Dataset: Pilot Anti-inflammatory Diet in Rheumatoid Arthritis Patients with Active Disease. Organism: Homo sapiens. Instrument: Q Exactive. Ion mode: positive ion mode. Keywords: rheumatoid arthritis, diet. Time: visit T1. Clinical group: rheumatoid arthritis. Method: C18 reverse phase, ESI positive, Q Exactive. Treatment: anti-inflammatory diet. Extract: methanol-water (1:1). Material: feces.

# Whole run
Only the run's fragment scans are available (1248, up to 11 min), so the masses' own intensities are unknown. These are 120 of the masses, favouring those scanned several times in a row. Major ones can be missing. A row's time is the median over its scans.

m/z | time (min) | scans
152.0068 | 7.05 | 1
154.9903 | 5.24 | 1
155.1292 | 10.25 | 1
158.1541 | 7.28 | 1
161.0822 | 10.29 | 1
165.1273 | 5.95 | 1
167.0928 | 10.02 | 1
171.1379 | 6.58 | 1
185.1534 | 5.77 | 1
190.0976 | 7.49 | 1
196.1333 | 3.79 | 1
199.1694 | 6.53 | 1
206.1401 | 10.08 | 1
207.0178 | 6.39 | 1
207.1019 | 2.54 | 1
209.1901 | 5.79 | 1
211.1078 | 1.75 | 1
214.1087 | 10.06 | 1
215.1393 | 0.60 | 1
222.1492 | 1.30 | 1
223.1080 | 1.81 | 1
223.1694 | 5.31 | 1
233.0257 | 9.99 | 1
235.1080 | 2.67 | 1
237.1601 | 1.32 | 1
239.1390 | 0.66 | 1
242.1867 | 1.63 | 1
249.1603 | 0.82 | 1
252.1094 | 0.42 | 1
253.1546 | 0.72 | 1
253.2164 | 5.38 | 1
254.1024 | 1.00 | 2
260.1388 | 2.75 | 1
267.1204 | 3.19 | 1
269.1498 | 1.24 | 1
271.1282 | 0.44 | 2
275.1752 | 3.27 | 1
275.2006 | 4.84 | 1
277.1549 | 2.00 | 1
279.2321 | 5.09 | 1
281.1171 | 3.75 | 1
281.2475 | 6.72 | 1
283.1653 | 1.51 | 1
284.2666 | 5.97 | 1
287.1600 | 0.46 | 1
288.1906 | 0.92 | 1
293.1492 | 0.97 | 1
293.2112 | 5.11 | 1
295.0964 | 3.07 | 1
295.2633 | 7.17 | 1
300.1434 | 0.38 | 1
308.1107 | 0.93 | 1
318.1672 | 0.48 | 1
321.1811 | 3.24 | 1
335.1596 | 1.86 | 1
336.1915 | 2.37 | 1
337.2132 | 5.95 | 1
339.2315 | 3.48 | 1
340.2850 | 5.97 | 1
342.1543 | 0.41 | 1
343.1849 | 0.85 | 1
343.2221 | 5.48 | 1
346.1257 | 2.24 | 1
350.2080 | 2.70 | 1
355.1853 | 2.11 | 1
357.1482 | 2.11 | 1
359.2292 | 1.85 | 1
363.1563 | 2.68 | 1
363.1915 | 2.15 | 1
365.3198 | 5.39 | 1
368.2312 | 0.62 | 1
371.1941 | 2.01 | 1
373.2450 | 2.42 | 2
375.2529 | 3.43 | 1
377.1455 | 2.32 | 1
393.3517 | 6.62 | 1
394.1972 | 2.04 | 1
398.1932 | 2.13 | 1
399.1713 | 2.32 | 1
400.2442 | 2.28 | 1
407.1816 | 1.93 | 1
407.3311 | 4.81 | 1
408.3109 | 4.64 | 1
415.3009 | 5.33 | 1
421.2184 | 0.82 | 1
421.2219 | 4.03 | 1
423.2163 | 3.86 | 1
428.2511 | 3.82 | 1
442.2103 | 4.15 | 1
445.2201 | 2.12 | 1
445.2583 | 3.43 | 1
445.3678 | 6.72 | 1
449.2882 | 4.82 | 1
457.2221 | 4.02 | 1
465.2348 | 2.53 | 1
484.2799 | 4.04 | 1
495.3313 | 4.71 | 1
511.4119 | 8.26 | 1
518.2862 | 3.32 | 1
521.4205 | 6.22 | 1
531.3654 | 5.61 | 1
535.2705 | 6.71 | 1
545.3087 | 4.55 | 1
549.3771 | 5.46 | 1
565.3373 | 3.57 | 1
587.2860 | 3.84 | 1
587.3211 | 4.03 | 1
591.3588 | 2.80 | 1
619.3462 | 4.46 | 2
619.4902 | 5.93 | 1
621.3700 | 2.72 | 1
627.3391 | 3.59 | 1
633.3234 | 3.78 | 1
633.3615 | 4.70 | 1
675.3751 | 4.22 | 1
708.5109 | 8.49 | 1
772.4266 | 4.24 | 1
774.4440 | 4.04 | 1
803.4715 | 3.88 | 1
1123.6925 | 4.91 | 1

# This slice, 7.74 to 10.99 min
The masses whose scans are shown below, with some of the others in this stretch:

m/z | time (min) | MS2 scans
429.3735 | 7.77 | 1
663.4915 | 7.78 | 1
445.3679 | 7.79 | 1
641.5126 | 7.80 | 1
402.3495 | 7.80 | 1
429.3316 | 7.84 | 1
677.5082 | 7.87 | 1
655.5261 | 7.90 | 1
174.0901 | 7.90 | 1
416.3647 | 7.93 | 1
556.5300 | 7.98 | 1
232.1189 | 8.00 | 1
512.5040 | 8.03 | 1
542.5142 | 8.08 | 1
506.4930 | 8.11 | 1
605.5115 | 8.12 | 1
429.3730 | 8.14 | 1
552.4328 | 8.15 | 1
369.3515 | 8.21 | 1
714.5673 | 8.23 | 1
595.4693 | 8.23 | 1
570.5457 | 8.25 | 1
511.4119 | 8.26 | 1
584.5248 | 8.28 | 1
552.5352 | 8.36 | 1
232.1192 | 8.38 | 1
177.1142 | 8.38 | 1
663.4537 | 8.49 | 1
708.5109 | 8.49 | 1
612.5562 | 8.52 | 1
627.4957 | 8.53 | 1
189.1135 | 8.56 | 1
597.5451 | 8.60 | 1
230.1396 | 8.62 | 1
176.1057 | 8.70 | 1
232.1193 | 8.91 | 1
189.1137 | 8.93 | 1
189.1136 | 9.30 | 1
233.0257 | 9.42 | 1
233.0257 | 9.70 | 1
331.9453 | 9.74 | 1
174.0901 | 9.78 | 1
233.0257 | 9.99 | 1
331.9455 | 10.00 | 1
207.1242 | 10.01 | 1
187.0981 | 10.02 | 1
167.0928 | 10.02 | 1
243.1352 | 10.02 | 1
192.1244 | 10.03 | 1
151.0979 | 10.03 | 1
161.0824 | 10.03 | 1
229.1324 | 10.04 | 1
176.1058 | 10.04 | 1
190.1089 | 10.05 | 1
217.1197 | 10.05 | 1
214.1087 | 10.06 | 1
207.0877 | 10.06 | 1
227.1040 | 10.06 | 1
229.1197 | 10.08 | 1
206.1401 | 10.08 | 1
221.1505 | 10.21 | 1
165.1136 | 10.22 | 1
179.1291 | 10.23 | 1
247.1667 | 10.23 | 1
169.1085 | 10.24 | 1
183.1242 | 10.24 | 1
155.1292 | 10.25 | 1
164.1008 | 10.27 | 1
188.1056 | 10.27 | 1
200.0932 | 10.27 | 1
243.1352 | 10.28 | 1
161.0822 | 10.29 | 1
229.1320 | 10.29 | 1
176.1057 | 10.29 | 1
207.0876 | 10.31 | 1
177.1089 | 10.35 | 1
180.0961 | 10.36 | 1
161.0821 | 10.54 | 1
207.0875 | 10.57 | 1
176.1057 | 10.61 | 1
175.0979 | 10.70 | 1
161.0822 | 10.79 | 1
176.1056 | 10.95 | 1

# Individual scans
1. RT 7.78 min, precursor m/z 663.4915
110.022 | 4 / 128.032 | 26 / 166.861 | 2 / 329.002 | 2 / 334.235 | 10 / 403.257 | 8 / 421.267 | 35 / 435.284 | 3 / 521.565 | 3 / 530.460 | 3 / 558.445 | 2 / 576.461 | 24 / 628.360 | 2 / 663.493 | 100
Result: [M+Na]+ of C36H68N2O7; a weak lead is Topostin D (D640), CCCCCCCCCCCCCC(CC(=O)NCC(=O)NC(CO)C(=O)O)OC(=O)CCCCCCCCCCCC(C)C or something close to it. Likely class: Carboxylic acids and derivatives.
Annotated peaks: 663.493 C36H68N2NaO7+ precursor; 576.461 C33H63NNaO5+ loss of C3H5NO2; 530.460 C34H60NO3+; 435.284 C22H40N2NaO5+; 421.267 C21H38N2NaO5+; 403.257 C21H36N2NaO4+; 128.032 C3H7NNaO3+; 110.022 C3H5NNaO2+

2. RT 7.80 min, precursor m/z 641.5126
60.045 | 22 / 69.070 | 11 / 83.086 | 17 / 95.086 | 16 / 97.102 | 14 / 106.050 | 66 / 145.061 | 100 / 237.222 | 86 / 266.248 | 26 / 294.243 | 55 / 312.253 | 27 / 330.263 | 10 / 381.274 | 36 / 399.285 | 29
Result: C36H69N2O7+; most likely C36H68N2O7 as [M+H]+. No structure assigned. Likely class: Carboxylic acids and derivatives.
Annotated peaks: 399.285 C21H39N2O5+; 294.243 C18H32NO2+; 237.222 C16H29O+; 145.061 C5H9N2O3+; 106.050 C3H8NO3+; 97.102 C7H13+; 95.086 C7H11+; 83.086 C6H11+; 69.070 C5H9+; 60.045 C2H6NO+
Candidates for C36H68N2O7 [M+H]+, with the chance of each: CC(C)CCCCCCCCCCCC(=O)OC(CCCCCCCCCCC(C)C)CC(=O)NCC(=O)NC(CO)C(=O)O: 0.10; Topostin D (D640), CCCCCCCCCCCCCC(CC(=O)NCC(=O)NC(CO)C(=O)O)OC(=O)CCCCCCCCCCCC(C)C: 0.08; other: 0.82

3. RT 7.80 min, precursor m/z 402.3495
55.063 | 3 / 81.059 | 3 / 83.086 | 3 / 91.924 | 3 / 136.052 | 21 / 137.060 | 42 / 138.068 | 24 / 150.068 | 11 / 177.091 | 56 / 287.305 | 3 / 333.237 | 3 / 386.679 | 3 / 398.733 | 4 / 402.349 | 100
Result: Low-mass fragments fit 83.086 C6H11+. Tentative formulas, best first: C23H49NO2P+ 0.15. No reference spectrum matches.

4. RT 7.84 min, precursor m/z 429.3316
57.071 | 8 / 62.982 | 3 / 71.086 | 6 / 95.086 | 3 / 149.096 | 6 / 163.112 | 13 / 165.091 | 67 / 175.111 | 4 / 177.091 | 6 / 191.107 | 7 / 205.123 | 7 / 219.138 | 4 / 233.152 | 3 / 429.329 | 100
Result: Low-mass fragments fit 149.096 C10H13O+, 71.086 C5H11+. Tentative formulas, best first: C23H45N2O5+ 0.13. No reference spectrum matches.

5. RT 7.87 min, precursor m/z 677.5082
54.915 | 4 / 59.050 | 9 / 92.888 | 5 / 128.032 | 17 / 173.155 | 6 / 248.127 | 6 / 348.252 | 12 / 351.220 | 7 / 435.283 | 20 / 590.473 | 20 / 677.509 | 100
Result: C37H70N2NaO7+; most likely C37H70N2O7 as [M+Na]+. No structure assigned. Likely class: Carboxylic acids and derivatives.
Annotated peaks: 677.509 C37H70N2NaO7+ precursor; 435.283 C22H40N2NaO5+; 351.220 C23H29NO2+•; 348.252 C19H35NNaO3+; 248.127 C12H19NNaO3+; 173.155 C10H21O2+; 128.032 C3H7NNaO3+; 59.050 C3H7O+
Candidates for C37H70N2O7 [M+Na]+, with the chance of each: CC(C)CCCCCCCCCCCC(=O)OC(CCCCCCCCCCCC(C)C)CC(=O)NCC(=O)NC(CO)C(=O)O: 0.44; NAGlySer 15:0/17:0, CCCCCCCCCCCCCCC(=O)OC(CCCCCCCC)CCCCCCCC(=O)NCC(=O)NC(CO)C(=O)O: 0.16; CCCC(C)CCCCCCCCCC(CC(=O)NCC(=O)NC(CO)C(=O)O)OC(=O)CCCCCCCCCCCC(C)C: 0.05; other: 0.35

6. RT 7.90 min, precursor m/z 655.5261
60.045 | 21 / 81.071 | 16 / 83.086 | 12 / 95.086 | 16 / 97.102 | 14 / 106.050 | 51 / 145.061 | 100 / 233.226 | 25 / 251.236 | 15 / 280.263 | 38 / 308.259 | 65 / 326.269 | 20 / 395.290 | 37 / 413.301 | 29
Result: Elutes with scan 5, and together they fit one molecule, C37H70N2O7, as [M+Na]+ there and [M+H]+ here. So this ion is probably C37H71N2O7+.
Annotated peaks: 413.301 C22H41N2O5+; 326.269 C19H36NO3+; 308.259 C19H34NO2+; 145.061 C5H9N2O3+; 106.050 C3H8NO3+; 97.102 C7H13+; 95.086 C7H11+; 83.086 C6H11+; 81.071 C6H9+; 60.045 C2H6NO+

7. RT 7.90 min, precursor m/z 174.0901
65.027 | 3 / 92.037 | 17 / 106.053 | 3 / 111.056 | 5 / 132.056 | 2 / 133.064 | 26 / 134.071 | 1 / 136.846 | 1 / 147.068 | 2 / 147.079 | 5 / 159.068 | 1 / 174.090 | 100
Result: Neutral losses: HCN to 147.079. Low-mass fragments fit 134.071 C7H8N3+, 132.056 C7H6N3+. Formula: undetermined. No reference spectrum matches.

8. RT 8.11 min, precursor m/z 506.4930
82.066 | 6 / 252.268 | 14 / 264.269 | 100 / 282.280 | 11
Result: Fragments are those of a ceramide. Mass fits Cer 18:1;O2/15:0, C33H65NO3, as [M+H-H2O]+.
Annotated peaks: 282.280 C18H36NO+; 264.269 C18H34N+; 82.066 C5H8N+

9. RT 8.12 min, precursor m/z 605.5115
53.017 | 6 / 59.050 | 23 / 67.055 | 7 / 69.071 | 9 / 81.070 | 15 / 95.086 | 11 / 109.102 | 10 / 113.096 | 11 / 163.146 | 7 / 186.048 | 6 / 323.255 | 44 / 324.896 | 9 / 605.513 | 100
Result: Low-mass fragments fit 113.096 C7H13O+, 109.102 C8H13+, 95.086 C7H11+, 81.070 C6H9+, 69.071 C5H9+, 67.055 C5H7+, 59.050 C3H7O+. Formula: undetermined. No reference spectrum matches.

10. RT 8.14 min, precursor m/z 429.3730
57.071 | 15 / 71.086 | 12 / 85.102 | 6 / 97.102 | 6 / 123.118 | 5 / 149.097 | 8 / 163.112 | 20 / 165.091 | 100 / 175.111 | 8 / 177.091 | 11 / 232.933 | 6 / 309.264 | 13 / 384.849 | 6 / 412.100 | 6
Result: Best ion formula, uncertain: C29H49O2+. Likely class: Prenol lipids.
Annotated peaks: 177.091 C11H13O2+; 175.111 C12H15O+; 165.091 C10H13O2+; 163.112 C11H15O+; 149.097 C10H13O+; 97.102 C7H13+; 85.102 C6H13+; 71.086 C5H11+; 57.071 C4H9+
Candidates, with the chance of each: Cc1c(C)c2c(c(C)c1O)CCC(C)(C=CCC(C)CCCC(C)CCCC(C)C)O2 as [M+H]+: 0.20; 13-hydroxy-alpha-tocopherol, Cc1c(C)c2c(c(C)c1O)CCC(C)(CCCC(C)CCCC(C)CCCC(C)CO)O2 as [M+H-H2O]+: 0.04; Cc1c(C)c2c(c(C)c1O)CCC(C)(CCCC(C)CCCC(C)CCCC(C)(C)O)O2 as [M+H-H2O]+: 0.03; Cc1c(C)c2c(c(C)c1O)CCC(C)(CCCC(C)CCCC(C)CCC1CC1C)O2 as [M+H]+: 0.03; other: 0.70

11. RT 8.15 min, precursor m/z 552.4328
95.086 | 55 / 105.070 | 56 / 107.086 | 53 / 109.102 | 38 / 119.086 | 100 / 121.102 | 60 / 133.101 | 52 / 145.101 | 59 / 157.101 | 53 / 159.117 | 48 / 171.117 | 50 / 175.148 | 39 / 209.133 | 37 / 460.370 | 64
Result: Low-mass fragments fit 171.117 C13H15+, 159.117 C12H15+, 157.101 C12H13+, 145.101 C11H13+, 133.101 C10H13+, 121.102 C9H13+, 119.086 C9H11+, 109.102 C8H13+, 107.086 C8H11+, 105.070 C8H9+, 95.086 C7H11+. Formula: undetermined. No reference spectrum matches.

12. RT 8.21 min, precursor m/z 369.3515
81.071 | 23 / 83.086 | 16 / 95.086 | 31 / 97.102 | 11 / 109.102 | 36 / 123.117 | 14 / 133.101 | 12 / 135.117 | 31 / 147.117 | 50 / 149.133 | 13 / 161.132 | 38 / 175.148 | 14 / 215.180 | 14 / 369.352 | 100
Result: Composition C27H45+; not identified further.
Annotated peaks: 369.352 C27H45+ precursor; 215.180 C16H23+; 175.148 C13H19+; 161.132 C12H17+; 149.133 C11H17+; 147.117 C11H15+; 135.117 C10H15+; 133.101 C10H13+; 123.117 C9H15+; 109.102 C8H13+; 97.102 C7H13+; 95.086 C7H11+; 83.086 C6H11+; 81.071 C6H9+
Candidates, with the chance of each: Cholestan-3-One, CC(C)CCCC(C)C1CCC2C3CCC4CC(=O)CCC4(C)C3CCC12C as [M+H-H2O]+: 0.18; 5-beta-cholestan-3-beta,6-beta-diol, CC(C)CCCC(C)C1CCC2C3CC(O)C4CC(O)CCC4(C)C3CCC12C as [M+H-2H2O]+: 0.07; 5beta-cholestane-3alpha,7alpha-diol, CC(C)CCCC(C)C1CCC2C3C(O)CC4CC(O)CCC4(C)C3CCC12C as [M+H-2H2O]+: 0.06; 5alpha-Hydroxycholesterol, CC(C)CCCC(C)C1CCC2C3CCC4(O)CC(O)CCC4(C)C3CCC12C as [M+H-2H2O]+: 0.06; CC(C)CCCC(C)C1CCC2C3CCC4CC(O)CC(O)C4(C)C3CCC12C as [M+H-2H2O]+: 0.05; other: 0.58

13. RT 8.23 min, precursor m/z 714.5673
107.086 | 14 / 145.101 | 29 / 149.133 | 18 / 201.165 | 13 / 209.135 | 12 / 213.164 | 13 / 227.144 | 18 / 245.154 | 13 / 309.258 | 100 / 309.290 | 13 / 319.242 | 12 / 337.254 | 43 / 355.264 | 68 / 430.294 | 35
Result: Composition C44H76NO6+; not identified further.
Annotated peaks: 355.264 C24H35O2+; 337.254 C24H33O+; 245.154 C16H21O2+; 227.144 C16H19O+; 213.164 C16H21+; 201.165 C15H21+; 149.133 C11H17+; 145.101 C11H13+; 107.086 C8H11+

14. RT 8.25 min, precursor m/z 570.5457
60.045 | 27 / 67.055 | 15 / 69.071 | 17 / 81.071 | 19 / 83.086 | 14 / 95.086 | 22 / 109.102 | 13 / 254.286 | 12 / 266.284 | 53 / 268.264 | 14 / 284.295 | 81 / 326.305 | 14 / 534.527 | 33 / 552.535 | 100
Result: C35H72NO4+; most likely C35H71NO4 as [M+H]+. No structure assigned.
Annotated peaks: 552.535 C35H70NO3+ loss of H2O; 534.527 C35H68NO2+ loss of 2 H2O; 284.295 C18H38NO+; 268.264 C17H34NO+; 266.284 C18H36N+; 254.286 C17H36N+; 109.102 C8H13+; 95.086 C7H11+; 83.086 C6H11+; 81.071 C6H9+; 69.071 C5H9+; 67.055 C5H7+; 60.045 C2H6NO+

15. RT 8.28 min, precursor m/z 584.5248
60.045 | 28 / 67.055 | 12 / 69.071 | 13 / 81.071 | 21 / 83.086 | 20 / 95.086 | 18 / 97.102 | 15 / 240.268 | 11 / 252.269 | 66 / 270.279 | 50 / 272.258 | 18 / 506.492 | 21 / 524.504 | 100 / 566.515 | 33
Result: C35H70NO5+; most likely C35H69NO5 as [M+H]+. No structure assigned.
Annotated peaks: 566.515 C35H68NO4+ loss of H2O; 524.504 C33H66NO3+ loss of C2H4O2; 270.279 C17H36NO+; 252.269 C17H34N+; 240.268 C16H34N+; 97.102 C7H13+; 95.086 C7H11+; 83.086 C6H11+; 81.071 C6H9+; 69.071 C5H9+; 67.055 C5H7+; 60.045 C2H6NO+

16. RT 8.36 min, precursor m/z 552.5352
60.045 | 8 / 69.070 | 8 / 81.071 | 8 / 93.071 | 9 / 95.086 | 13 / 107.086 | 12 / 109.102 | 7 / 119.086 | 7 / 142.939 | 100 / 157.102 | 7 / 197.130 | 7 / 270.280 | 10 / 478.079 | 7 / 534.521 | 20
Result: Best ion formula, uncertain: C35H70NO3+. Much of the strong signal is not assigned to this ion.

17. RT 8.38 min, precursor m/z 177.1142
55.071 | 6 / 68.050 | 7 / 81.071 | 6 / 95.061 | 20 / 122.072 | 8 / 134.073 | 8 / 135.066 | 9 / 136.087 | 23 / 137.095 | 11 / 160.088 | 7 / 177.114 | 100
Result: Composition C9H13N4+; not identified further.
Annotated peaks: 177.114 C9H13N4+ precursor; 160.088 C9H10N3+ loss of NH3; 137.095 C7H11N3+•; 136.087 C7H10N3+ loss of C2H3N; 135.066 C6H7N4+ loss of C3H6; 122.072 C6H8N3+ loss of C3H5N; 95.061 C5H7N2+ loss of C4H6N2; 81.071 C6H9+ loss of C3H4N4; 68.050 C4H6N+

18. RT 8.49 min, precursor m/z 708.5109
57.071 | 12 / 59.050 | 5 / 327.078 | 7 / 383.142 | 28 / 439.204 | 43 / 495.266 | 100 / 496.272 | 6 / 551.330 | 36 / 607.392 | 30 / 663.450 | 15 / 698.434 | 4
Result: Low-mass fragments fit 57.071 C4H9+. Tentative formulas, best first: C37H76NO7P2+ 0.15. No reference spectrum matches.

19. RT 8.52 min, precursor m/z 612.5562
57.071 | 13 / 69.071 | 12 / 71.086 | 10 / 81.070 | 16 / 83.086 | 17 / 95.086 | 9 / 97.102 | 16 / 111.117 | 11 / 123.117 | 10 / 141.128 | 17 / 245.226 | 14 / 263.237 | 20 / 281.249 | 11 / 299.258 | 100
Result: C37H74NO5+; most likely C37H70O5 as [M+NH4]+. No structure assigned.
Annotated peaks: 299.258 C18H35O3+; 281.249 C18H33O2+; 263.237 C18H31O+; 245.226 C18H29+; 141.128 C9H17O+; 123.117 C9H15+; 111.117 C8H15+; 97.102 C7H13+; 95.086 C7H11+; 83.086 C6H11+; 81.070 C6H9+; 71.086 C5H11+; 69.071 C5H9+; 57.071 C4H9+

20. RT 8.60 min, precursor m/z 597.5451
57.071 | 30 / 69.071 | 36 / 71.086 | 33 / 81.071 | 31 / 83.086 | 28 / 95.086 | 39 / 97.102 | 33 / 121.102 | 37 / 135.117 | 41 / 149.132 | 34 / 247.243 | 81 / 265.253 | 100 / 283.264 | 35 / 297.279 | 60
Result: C37H73O5+; most likely C37H72O5 as [M+H]+. No structure assigned. Likely class: Fatty Acyls.
Annotated peaks: 297.279 C19H37O2+; 283.264 C18H35O2+; 265.253 C18H33O+; 247.243 C18H31+; 149.132 C11H17+; 135.117 C10H15+; 121.102 C9H13+; 97.102 C7H13+; 95.086 C7H11+; 83.086 C6H11+; 81.071 C6H9+; 71.086 C5H11+; 69.071 C5H9+; 57.071 C4H9+
Candidates for C37H72O5 [M+H]+, with the chance of each: (18-methoxy-18-oxooctadecan-7-yl) 12-hydroxyoctadecanoate, CCCCCCC(O)CCCCCCCCCCC(=O)OC(CCCCCC)CCCCCCCCCCC(=O)OC: 0.26; other: 0.74

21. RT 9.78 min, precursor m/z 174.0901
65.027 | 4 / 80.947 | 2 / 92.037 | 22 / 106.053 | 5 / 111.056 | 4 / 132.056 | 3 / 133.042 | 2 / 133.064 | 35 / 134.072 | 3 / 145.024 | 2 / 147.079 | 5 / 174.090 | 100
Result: Neutral losses: HCN to 147.079. Low-mass fragments fit 134.072 C7H8N3+, 132.056 C7H6N3+. Formula: undetermined. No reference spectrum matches.

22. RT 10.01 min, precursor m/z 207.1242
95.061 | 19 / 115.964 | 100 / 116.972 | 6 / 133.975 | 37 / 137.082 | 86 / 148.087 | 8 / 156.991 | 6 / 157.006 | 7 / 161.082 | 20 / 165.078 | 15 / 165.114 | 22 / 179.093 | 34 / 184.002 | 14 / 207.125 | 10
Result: Composition C10H15N4O+; not identified further. This scan alone may not settle the call.
Annotated peaks: 207.125 C10H15N4O+ precursor; 179.093 C8H11N4O+ loss of C2H4; 165.114 C8H13N4+ loss of C2H2O; 165.078 C7H9N4O+ loss of C3H6; 161.082 C8H9N4+ loss of C2H6O; 148.087 C8H10N3+ loss of C2H5NO; 137.082 C6H9N4+ loss of C4H6O; 95.061 C5H7N2+

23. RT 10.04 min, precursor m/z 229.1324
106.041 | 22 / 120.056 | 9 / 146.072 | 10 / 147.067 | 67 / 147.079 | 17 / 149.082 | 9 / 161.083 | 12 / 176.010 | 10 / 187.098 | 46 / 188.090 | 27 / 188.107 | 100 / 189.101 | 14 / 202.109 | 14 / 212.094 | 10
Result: Low-mass fragments fit 161.083 C8H9N4+. Formula: undetermined. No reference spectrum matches.

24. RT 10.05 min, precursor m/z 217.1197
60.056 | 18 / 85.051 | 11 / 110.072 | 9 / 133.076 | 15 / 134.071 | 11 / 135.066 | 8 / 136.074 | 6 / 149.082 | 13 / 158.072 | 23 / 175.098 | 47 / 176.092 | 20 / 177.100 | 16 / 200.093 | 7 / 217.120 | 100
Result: Best ion formula, uncertain: C10H13N6+.
Annotated peaks: 217.120 C10H13N6+ precursor; 200.093 C10H10N5+ loss of NH3; 175.098 C9H11N4+ loss of CH2N2; 158.072 C9H8N3+ loss of CH5N3; 149.082 C7H9N4+ loss of C3H4N2; 136.074 C6H8N4+•; 135.066 C6H7N4+ loss of C4H6N2; 134.071 C7H8N3+ loss of C3H5N3; 133.076 C8H9N2+ loss of C2H4N4; 110.072 C5H8N3+

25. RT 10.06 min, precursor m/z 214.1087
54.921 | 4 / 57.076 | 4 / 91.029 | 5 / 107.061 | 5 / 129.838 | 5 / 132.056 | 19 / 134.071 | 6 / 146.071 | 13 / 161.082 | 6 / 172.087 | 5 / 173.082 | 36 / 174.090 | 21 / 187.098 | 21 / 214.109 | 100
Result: Composition C11H12N5+; not identified further.
Annotated peaks: 214.109 C11H12N5+ precursor; 187.098 C10H11N4+ loss of HCN; 174.090 C9H10N4+•; 173.082 C9H9N4+ loss of C2H3N; 172.087 C10H10N3+ loss of CH2N2; 161.082 C8H9N4+ loss of C3H3N; 146.071 C8H8N3+ loss of C3H4N2; 134.071 C7H8N3+ loss of C4H4N2; 132.056 C7H6N3+ loss of C4H6N2; 107.061 C6H7N2+; 91.029 C5H3N2+

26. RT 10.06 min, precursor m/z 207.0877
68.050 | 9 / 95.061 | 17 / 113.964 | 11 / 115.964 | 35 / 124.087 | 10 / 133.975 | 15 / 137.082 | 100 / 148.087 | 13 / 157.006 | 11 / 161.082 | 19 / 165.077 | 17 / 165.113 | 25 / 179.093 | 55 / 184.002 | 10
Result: Best ion formula, uncertain: C9H11N4O2+. The call may need more than this one scan.
Annotated peaks: 179.093 C8H11N4O+ loss of CO; 165.077 C7H9N4O+ loss of C2H2O; 161.082 C8H9N4+ loss of CH2O2; 148.087 C8H10N3+ loss of CHNO2; 137.082 C6H9N4+ loss of C3H2O2; 124.087 C6H10N3+ loss of C3HNO2; 95.061 C5H7N2+; 68.050 C4H6N+

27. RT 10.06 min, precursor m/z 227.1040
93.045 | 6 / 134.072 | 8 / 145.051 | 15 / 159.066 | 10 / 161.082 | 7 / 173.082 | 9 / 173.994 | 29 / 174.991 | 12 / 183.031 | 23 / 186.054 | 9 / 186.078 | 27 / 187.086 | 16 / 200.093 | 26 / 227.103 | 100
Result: Neutral losses: HCN to 200.093. Low-mass fragments fit 93.045 C5H5N2+. Formula: undetermined. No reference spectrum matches.

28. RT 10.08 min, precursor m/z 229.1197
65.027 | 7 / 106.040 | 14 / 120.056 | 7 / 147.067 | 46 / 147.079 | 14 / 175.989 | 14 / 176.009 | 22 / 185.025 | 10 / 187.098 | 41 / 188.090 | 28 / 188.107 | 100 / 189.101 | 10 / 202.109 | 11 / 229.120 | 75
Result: Best ion formula, uncertain: C11H13N6+.
Annotated peaks: 229.120 C11H13N6+ precursor; 202.109 C10H12N5+ loss of HCN; 188.107 C10H12N4+•; 187.098 C10H11N4+ loss of CH2N2; 147.079 C8H9N3+•; 147.067 C7H7N4+ loss of C4H6N2; 120.056 C6H6N3+; 106.040 C5H4N3+

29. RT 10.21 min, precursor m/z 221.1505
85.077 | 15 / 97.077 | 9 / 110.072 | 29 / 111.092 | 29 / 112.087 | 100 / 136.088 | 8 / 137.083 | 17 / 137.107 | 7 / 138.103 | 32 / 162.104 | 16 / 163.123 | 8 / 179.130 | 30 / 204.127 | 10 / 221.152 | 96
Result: C10H17N6+; most likely C10H16N6 as [M+H]+. No structure assigned.
Annotated peaks: 221.152 C10H17N6+ precursor; 179.130 C9H15N4+ loss of CH2N2; 162.104 C9H12N3+ loss of CH5N3; 138.103 C7H12N3+ loss of C3H5N3; 137.107 C8H13N2+ loss of C2H4N4; 137.083 C6H9N4+ loss of C4H8N2; 136.088 C7H10N3+ loss of C3H7N3; 112.087 C5H10N3+; 111.092 C6H11N2+; 110.072 C5H8N3+; 97.077 C5H9N2+; 85.077 C4H9N2+

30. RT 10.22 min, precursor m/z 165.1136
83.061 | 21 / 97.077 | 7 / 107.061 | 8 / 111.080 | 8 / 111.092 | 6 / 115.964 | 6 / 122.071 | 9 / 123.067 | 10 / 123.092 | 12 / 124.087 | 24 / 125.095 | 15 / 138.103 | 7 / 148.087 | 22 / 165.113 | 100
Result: Composition C8H13N4+; not identified further.
Annotated peaks: 165.113 C8H13N4+ precursor; 148.087 C8H10N3+ loss of NH3; 138.103 C7H12N3+ loss of HCN; 124.087 C6H10N3+ loss of C2H3N; 123.092 C7H11N2+ loss of CH2N2; 123.067 C5H7N4+ loss of C3H6; 122.071 C6H8N3+ loss of C2H5N; 111.092 C6H11N2+ loss of C2H2N2; 107.061 C6H7N2+ loss of C2H6N2; 97.077 C5H9N2+ loss of C3H4N2; 83.061 C4H7N2+ loss of C4H6N2

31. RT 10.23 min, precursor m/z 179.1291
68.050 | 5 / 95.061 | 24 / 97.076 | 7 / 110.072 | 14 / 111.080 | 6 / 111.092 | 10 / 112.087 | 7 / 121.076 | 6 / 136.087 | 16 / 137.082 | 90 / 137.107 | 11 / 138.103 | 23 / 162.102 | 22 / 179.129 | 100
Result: Composition C9H15N4+; not identified further.
Annotated peaks: 179.129 C9H15N4+ precursor; 162.102 C9H12N3+ loss of NH3; 138.103 C7H12N3+ loss of C2H3N; 137.082 C6H9N4+ loss of C3H6; 136.087 C7H10N3+ loss of C2H5N; 121.076 C7H9N2+ loss of C2H6N2; 112.087 C5H10N3+ loss of C4H5N; 111.092 C6H11N2+ loss of C3H4N2; 110.072 C5H8N3+ loss of C4H7N; 97.076 C5H9N2+ loss of C4H6N2; 95.061 C5H7N2+ loss of C4H8N2; 68.050 C4H6N+

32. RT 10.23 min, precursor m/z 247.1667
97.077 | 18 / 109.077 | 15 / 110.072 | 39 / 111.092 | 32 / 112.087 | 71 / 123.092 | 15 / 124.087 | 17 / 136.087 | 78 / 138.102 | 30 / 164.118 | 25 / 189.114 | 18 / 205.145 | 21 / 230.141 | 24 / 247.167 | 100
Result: Composition C12H19N6+; not identified further. This ion alone may not settle the call.
Annotated peaks: 247.167 C12H19N6+ precursor; 230.141 C12H16N5+ loss of NH3; 205.145 C11H17N4+ loss of CH2N2; 189.114 C10H13N4+ loss of C2H6N2; 164.118 C9H14N3+ loss of C3H5N3; 138.102 C7H12N3+; 136.087 C7H10N3+; 124.087 C6H10N3+; 123.092 C7H11N2+; 112.087 C5H10N3+; 111.092 C6H11N2+; 110.072 C5H8N3+; 109.077 C6H9N2+; 97.077 C5H9N2+

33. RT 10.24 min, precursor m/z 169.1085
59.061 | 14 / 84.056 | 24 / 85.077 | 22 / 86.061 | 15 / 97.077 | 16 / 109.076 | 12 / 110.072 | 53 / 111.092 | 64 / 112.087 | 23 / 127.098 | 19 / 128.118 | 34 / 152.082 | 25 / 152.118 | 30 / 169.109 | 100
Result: Composition C7H13N4O+; not identified further.
Annotated peaks: 169.109 C7H13N4O+ precursor; 152.082 C7H10N3O+ loss of NH3; 127.098 C5H11N4+ loss of C2H2O; 112.087 C5H10N3+ loss of C2H3NO; 111.092 C6H11N2+ loss of CH2N2O; 110.072 C5H8N3+ loss of C2H5NO; 109.076 C6H9N2+ loss of CH4N2O; 97.077 C5H9N2+ loss of C2H4N2O; 86.061 C4H8NO+ loss of C3H5N3; 85.077 C4H9N2+ loss of C3H4N2O; 84.056 C3H6N3+ loss of C4H7NO; 59.061 C2H7N2+

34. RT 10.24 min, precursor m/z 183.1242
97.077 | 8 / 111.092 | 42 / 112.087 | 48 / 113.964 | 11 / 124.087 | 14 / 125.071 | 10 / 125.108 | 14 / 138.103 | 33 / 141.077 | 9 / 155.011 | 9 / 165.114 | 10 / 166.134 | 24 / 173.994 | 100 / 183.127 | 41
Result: C8H15N4O+; most likely C8H14N4O as [M+H]+. No structure assigned.
Annotated peaks: 183.127 C8H15N4O+ precursor; 165.114 C8H13N4+ loss of H2O; 141.077 C5H9N4O+ loss of C3H6; 138.103 C7H12N3+ loss of CH3NO; 125.108 C7H13N2+ loss of CH2N2O; 125.071 C6H9N2O+ loss of C2H6N2; 124.087 C6H10N3+ loss of C2H5NO; 112.087 C5H10N3+ loss of C3H5NO; 111.092 C6H11N2+ loss of C2H4N2O; 97.077 C5H9N2+ loss of C3H6N2O

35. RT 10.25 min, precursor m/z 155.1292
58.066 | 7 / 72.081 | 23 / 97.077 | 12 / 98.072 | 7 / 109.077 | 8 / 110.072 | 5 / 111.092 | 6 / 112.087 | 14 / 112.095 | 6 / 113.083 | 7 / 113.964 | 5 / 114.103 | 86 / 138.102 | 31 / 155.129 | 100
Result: Composition C7H15N4+; not identified further.
Annotated peaks: 155.129 C7H15N4+ precursor; 138.102 C7H12N3+ loss of NH3; 114.103 C5H12N3+ loss of C2H3N; 113.083 C4H9N4+ loss of C3H6; 112.087 C5H10N3+ loss of C2H5N; 111.092 C6H11N2+ loss of CH4N2; 110.072 C5H8N3+ loss of C2H7N; 109.077 C6H9N2+ loss of CH6N2; 98.072 C4H8N3+ loss of C3H7N; 97.077 C5H9N2+ loss of C2H6N2; 72.081 C4H10N+ loss of C3H5N3; 58.066 C3H8N+ loss of C4H7N3

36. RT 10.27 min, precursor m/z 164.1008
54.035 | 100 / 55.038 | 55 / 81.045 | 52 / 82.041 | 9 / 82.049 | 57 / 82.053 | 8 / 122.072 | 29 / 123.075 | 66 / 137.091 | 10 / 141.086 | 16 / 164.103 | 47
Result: Formula: undetermined. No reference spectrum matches.

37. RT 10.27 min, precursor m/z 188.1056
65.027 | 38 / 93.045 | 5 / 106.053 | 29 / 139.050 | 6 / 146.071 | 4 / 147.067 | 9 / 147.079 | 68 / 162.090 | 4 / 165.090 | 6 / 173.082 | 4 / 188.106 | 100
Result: Low-mass fragments fit 173.082 C9H9N4+, 147.067 C7H7N4+, 146.071 C8H8N3+. Formula: undetermined. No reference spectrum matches.

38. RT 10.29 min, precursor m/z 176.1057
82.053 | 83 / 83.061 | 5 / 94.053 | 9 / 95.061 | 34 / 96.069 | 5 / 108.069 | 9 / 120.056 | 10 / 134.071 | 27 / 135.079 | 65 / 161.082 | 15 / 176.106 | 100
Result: Low-mass fragments fit 134.071 C7H8N3+, 120.056 C6H6N3+. Formula: undetermined. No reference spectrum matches.

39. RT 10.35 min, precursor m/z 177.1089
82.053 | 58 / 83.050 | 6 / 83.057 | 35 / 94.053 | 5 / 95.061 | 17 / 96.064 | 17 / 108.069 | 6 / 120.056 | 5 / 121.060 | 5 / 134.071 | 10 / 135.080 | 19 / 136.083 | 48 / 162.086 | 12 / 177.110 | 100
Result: Formula: undetermined. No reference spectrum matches.

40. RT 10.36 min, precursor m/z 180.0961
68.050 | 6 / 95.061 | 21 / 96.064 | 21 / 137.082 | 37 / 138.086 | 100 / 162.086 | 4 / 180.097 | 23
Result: Composition C8H11N4O+; not identified further. What was isolated is the M+1 isotope of that ion.

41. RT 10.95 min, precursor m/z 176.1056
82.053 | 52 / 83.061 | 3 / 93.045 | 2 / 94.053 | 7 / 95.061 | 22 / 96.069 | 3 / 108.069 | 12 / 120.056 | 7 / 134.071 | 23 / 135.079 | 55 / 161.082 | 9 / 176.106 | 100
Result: Low-mass fragments fit 134.071 C7H8N3+, 120.056 C6H6N3+. Formula: undetermined. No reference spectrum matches.

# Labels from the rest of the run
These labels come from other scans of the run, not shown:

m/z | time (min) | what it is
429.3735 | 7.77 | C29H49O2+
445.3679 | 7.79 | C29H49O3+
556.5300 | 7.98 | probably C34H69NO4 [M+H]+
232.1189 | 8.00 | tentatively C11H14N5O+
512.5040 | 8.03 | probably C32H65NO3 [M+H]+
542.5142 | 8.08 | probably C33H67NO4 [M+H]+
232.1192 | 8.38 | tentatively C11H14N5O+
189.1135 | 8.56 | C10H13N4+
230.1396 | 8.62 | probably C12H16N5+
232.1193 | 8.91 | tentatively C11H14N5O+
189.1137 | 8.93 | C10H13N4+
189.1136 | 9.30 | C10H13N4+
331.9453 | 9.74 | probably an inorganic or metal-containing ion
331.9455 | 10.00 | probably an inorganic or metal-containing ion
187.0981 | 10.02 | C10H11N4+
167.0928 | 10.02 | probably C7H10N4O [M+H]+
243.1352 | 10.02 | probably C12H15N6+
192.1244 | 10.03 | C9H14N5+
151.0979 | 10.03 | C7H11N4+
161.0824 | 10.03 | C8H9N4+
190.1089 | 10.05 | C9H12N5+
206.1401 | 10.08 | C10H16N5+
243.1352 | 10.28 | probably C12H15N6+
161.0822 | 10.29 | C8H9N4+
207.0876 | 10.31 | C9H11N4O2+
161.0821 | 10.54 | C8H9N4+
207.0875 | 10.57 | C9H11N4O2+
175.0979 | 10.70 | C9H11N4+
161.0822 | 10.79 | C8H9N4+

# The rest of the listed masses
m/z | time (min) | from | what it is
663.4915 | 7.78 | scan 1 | tentatively Topostin D (D640) or an isomer, C36H68N2O7 [M+Na]+
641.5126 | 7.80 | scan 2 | probably C36H68N2O7 [M+H]+
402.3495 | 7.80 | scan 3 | unlabelled
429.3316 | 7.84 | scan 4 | unlabelled
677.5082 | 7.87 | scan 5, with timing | probably [M+Na]+ of the molecule that gives 655.5261 (C37H70N2O7)
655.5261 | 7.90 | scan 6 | probably C37H70N2O7 [M+H]+
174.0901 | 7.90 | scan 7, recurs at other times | unlabelled (perhaps background, or a peak's tail)
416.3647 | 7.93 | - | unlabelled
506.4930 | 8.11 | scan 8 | Cer 18:1;O2/15:0, C33H65NO3 [M+H-H2O]+
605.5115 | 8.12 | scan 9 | unlabelled
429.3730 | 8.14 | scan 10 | tentatively C29H49O2+
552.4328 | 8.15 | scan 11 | unlabelled
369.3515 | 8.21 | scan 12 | C27H45+
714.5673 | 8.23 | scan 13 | C44H76NO6+
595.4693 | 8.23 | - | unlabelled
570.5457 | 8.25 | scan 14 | probably C35H71NO4 [M+H]+
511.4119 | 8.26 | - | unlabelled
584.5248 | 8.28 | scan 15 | probably C35H69NO5 [M+H]+
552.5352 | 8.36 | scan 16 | tentatively C35H70NO3+ (the spectrum may be mixed)
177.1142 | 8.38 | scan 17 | C9H13N4+
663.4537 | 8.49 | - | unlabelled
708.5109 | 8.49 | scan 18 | unlabelled
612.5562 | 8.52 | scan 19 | probably C37H70O5 [M+NH4]+
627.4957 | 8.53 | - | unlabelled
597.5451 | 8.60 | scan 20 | probably C37H72O5 [M+H]+
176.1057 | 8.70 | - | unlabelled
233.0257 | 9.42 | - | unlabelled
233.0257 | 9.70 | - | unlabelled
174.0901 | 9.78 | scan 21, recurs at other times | unlabelled (perhaps background, or a peak's tail)
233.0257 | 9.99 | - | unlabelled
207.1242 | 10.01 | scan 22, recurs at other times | probably C10H15N4O+ (perhaps background, or a peak's tail)
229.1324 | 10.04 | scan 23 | unlabelled
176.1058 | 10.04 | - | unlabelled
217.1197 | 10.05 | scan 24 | tentatively C10H13N6+
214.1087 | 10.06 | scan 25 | C11H12N5+
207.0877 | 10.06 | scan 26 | tentatively C9H11N4O2+
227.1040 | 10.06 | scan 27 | unlabelled
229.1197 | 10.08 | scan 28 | tentatively C11H13N6+
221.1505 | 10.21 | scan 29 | probably C10H16N6 [M+H]+
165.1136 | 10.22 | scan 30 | C8H13N4+
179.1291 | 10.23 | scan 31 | C9H15N4+
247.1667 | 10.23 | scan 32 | probably C12H19N6+
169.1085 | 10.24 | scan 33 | C7H13N4O+
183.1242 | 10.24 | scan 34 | probably C8H14N4O [M+H]+
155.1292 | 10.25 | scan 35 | C7H15N4+
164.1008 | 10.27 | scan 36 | unlabelled
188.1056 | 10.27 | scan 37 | unlabelled
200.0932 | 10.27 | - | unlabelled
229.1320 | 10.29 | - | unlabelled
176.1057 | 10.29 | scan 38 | unlabelled
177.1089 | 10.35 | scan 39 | unlabelled
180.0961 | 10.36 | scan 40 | perhaps an isotope peak of C8H11N4O+
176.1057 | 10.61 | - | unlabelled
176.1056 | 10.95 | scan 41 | unlabelled

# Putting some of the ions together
- At 7.90 min, 2 masses probably come from one molecule, C37H70N2O7: 655.5261 [M+H]+ and 677.5082 [M+Na]+.